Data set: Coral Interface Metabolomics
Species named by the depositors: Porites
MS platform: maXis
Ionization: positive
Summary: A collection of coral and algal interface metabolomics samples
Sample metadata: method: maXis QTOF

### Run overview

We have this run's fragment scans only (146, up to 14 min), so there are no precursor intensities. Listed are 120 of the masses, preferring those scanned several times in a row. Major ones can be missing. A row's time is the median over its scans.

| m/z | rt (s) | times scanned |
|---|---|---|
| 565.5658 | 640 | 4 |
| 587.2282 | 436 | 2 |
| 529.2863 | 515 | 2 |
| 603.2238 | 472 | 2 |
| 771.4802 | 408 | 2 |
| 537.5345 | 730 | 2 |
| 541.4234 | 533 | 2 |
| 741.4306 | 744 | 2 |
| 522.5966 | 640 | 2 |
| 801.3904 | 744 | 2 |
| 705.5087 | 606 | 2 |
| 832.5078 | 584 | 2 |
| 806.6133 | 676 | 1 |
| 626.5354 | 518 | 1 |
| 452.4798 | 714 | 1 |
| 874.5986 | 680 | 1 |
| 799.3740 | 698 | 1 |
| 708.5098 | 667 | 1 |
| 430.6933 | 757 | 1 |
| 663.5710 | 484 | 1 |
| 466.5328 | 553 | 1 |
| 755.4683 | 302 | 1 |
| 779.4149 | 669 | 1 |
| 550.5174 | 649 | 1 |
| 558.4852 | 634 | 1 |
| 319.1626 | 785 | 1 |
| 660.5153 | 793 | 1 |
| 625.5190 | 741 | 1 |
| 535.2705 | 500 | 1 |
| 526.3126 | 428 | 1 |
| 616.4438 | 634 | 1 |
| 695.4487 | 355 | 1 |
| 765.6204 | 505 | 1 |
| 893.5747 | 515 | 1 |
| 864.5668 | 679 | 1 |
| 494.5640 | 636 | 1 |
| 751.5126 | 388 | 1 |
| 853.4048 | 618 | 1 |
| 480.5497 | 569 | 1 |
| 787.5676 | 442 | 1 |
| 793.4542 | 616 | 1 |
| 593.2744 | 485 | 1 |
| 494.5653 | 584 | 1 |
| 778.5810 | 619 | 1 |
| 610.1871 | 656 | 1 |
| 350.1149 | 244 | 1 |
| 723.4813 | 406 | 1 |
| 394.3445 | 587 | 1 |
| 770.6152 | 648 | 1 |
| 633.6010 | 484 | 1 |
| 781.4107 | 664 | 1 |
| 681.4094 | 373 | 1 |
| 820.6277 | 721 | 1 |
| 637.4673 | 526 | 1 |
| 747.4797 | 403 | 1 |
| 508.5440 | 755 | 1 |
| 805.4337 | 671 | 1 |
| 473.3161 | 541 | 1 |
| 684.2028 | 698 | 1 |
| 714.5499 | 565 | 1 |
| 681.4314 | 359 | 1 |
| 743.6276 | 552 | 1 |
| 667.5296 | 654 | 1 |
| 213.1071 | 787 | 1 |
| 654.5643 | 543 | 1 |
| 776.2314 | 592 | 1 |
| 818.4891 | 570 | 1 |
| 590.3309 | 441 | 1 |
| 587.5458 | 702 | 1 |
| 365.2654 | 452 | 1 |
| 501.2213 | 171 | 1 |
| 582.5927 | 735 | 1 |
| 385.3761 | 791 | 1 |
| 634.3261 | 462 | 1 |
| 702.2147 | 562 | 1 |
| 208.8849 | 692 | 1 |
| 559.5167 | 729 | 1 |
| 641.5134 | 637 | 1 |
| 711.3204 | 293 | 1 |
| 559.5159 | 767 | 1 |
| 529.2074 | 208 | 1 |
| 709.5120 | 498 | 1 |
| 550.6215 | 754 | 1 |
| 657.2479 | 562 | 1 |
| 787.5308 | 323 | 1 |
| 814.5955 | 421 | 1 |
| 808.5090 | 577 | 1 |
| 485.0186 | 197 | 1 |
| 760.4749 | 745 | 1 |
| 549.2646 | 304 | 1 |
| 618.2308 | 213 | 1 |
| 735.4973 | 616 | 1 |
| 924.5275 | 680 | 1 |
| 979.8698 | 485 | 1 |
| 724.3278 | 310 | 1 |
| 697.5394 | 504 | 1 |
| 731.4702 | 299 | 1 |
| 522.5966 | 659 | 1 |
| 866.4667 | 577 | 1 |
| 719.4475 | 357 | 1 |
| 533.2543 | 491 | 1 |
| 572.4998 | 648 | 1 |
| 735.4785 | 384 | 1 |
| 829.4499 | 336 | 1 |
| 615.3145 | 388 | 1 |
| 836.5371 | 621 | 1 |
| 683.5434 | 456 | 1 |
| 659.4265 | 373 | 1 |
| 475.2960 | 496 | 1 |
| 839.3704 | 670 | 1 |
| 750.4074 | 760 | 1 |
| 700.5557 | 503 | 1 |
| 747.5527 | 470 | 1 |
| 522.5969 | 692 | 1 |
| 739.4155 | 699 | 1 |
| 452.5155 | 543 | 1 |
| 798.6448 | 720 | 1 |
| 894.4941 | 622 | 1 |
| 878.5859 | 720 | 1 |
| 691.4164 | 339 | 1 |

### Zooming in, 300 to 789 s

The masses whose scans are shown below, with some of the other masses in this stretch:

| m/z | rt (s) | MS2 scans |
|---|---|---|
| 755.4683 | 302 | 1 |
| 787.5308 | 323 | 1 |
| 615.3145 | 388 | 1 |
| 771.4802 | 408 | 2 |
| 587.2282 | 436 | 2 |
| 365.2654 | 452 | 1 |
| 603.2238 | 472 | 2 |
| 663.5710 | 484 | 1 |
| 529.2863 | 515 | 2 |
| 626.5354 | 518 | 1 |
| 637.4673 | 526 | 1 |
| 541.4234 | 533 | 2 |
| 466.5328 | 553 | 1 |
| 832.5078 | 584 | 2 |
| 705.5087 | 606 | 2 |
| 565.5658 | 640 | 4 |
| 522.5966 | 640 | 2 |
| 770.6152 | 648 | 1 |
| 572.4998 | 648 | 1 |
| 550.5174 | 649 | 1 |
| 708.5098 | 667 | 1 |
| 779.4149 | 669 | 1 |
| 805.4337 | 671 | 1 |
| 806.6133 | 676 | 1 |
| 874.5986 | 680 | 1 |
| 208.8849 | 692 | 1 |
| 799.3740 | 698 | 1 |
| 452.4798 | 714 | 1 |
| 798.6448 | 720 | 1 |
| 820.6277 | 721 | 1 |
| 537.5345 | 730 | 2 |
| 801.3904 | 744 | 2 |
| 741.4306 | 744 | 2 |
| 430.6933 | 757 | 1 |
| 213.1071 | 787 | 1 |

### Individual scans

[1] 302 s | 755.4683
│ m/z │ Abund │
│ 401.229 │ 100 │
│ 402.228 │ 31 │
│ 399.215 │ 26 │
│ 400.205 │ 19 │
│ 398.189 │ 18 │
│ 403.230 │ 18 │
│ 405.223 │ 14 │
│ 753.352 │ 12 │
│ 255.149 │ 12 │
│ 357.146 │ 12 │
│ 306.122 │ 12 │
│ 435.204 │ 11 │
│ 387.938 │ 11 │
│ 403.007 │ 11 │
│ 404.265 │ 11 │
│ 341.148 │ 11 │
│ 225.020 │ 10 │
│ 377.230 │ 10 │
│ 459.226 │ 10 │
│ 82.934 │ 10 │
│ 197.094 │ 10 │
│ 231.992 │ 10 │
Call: Ranked ion formulas (unconfirmed): C39H67N2O12+ 0.11.

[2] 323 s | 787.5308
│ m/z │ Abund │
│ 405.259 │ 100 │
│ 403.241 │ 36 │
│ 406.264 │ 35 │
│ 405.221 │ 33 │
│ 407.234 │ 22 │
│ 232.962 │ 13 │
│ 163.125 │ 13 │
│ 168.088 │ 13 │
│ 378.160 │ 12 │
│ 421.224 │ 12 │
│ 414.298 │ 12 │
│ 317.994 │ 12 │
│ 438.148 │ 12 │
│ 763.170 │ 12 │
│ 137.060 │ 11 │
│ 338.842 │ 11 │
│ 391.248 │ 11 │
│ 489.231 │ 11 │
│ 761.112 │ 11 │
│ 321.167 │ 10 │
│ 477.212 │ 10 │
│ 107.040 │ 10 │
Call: Best ion formula, uncertain: C44H76NaO10+. Estimated probability 0.58.
Peak formulas, by exact mass: 137.060: C8H9O2+; 321.167: C16H26NaO5+; 405.221: C30H29O+; 405.259: C31H33+; 438.148: C19H27NaO10+•; 477.212: C23H34NaO9+

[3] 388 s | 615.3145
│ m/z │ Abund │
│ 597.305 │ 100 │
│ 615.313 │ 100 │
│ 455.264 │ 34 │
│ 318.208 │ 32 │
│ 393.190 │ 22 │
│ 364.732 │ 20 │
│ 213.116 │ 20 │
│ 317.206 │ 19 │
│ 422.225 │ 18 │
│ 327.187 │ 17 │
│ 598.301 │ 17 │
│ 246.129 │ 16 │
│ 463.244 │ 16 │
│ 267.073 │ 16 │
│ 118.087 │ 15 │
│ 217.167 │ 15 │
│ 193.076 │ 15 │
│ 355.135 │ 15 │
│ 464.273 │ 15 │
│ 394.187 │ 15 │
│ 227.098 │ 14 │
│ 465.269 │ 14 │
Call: Precursor loses H2O to 597.305.

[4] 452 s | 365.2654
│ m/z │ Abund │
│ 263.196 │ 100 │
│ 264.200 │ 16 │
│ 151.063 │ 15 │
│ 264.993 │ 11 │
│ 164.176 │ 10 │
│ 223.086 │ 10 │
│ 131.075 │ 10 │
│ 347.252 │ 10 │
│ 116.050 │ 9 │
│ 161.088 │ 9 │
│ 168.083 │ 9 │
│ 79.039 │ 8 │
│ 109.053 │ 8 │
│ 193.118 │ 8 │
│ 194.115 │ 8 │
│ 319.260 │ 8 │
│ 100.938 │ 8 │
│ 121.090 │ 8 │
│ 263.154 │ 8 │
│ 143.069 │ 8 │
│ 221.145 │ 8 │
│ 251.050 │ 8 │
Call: Ranked ion formulas (unconfirmed): C17H37N2O6+ 0.53. The first would be C17H36N2O6 as [M+H]+. Assuming C17H37N2O6+: peaks explained: 319.260 C16H35N2O4+, 263.196 C12H27N2O4+, 193.118 C7H17N2O4+, 116.050 C8H6N+, 79.039 C2H7O3+.

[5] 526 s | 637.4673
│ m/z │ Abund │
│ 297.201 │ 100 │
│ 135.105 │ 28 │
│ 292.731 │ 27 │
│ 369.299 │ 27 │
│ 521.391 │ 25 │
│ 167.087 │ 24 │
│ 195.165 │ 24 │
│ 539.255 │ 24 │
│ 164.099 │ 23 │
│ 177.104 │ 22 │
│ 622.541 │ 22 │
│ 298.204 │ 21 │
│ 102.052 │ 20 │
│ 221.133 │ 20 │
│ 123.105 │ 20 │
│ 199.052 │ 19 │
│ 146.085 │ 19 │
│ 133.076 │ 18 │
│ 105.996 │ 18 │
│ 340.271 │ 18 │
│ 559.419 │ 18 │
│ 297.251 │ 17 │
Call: Precursor loses C6H6 to 559.419. Low-mass fragments fit 133.076 C8H9N2+.

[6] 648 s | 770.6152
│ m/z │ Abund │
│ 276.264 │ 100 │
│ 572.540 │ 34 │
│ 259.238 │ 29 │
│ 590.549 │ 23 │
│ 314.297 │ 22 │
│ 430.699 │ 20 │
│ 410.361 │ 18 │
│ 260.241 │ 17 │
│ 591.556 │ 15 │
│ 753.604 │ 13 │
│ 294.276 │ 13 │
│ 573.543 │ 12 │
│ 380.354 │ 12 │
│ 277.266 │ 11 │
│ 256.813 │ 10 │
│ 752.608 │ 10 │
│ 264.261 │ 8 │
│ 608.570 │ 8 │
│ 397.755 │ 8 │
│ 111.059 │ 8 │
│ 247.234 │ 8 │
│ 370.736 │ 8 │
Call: Best ion formula, uncertain: C44H84NO9+. Much of the strong signal is not assigned to this ion.

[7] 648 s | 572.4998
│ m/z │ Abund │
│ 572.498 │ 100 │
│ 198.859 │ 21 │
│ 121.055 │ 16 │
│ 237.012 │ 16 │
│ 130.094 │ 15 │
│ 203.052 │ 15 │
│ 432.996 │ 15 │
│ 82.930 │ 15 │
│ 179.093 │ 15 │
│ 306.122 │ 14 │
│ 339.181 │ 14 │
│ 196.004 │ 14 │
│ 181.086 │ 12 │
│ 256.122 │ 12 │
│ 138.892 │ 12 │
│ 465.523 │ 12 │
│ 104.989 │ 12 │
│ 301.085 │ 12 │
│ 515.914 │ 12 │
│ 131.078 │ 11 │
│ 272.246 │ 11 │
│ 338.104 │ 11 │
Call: Best ion formula, uncertain: C35H67NNaO3+. This ion alone may not settle the call. Much of the strong signal is not assigned to this ion.

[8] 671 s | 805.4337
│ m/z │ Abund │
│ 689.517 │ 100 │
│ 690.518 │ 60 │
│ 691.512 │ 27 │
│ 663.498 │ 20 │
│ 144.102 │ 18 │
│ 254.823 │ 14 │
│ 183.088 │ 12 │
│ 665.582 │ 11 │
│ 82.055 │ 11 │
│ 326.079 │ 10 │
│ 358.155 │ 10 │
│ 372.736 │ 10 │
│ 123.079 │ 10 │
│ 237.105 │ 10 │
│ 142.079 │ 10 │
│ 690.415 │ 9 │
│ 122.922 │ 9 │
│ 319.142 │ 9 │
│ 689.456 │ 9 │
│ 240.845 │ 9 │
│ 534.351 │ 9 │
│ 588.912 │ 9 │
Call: Low-mass fragments fit 144.102 C7H14NO2+.

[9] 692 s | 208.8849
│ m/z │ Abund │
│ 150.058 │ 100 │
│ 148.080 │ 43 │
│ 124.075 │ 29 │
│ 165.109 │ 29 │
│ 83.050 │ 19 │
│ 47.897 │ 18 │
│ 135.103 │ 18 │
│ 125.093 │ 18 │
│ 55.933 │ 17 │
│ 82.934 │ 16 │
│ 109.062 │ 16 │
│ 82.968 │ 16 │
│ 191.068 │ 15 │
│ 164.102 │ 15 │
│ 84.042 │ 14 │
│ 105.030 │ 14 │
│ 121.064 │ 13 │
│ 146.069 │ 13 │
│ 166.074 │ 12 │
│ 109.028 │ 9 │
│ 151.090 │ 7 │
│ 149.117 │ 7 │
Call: Not annotated.

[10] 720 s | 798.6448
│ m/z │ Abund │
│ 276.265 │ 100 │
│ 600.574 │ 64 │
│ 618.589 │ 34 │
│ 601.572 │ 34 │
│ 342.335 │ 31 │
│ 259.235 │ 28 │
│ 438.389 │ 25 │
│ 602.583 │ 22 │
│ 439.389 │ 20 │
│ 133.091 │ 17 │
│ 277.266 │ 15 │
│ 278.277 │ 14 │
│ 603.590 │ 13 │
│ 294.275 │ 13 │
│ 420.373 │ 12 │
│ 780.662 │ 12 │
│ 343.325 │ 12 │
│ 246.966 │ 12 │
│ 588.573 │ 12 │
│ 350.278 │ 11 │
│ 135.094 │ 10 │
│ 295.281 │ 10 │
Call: Best ion formula, uncertain: C46H88NO9+.

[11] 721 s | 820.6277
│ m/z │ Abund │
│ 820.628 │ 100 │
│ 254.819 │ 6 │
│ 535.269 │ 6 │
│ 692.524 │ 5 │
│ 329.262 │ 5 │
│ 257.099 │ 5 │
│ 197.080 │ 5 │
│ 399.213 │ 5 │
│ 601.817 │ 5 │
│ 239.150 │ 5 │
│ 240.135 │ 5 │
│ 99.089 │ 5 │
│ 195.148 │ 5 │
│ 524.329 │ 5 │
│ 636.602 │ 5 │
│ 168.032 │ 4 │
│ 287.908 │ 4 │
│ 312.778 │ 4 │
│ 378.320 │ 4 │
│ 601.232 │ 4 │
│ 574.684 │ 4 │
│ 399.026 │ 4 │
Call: Best ion formula, uncertain: C46H87NNaO9+. This ion alone may not settle the call.

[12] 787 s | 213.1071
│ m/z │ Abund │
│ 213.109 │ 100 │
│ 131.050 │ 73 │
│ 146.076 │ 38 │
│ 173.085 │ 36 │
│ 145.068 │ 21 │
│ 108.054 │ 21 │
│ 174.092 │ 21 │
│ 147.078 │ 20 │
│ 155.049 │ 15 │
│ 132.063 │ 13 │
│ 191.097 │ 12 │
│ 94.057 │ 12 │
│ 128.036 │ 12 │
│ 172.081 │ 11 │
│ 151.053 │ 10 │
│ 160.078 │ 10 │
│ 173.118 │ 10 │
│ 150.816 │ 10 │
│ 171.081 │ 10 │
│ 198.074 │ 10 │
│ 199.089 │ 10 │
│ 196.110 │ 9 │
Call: Unassigned.

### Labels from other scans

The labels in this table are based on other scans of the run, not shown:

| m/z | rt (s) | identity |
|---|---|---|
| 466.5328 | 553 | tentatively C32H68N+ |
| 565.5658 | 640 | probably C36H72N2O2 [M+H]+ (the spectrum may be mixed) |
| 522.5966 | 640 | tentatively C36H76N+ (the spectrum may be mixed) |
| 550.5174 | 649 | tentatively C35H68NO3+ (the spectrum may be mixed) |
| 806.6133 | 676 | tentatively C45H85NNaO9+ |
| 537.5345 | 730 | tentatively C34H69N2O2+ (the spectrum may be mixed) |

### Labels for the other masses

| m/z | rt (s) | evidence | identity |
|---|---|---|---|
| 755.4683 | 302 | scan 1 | not assigned |
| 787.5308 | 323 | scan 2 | tentatively C44H76NaO10+ |
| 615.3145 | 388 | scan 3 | not assigned |
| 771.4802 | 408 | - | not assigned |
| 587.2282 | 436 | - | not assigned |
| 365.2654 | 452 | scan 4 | not assigned |
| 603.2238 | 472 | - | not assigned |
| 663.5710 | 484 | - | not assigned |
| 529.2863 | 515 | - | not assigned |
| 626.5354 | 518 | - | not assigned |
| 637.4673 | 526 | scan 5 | not assigned |
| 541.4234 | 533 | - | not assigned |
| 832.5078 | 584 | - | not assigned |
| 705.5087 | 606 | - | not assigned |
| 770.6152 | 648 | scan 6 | tentatively C44H84NO9+ (the spectrum may be mixed) |
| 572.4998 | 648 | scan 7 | tentatively C35H67NNaO3+ (the spectrum may be mixed) |
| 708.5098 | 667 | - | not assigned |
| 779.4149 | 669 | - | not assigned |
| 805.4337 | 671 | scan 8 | not assigned |
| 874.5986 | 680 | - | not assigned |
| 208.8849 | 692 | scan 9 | not assigned |
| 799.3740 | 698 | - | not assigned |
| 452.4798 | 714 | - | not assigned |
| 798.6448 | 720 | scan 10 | tentatively C46H88NO9+ |
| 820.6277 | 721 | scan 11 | tentatively C46H87NNaO9+ |
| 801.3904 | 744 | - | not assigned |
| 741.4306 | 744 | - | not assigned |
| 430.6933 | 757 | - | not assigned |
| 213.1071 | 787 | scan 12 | not assigned |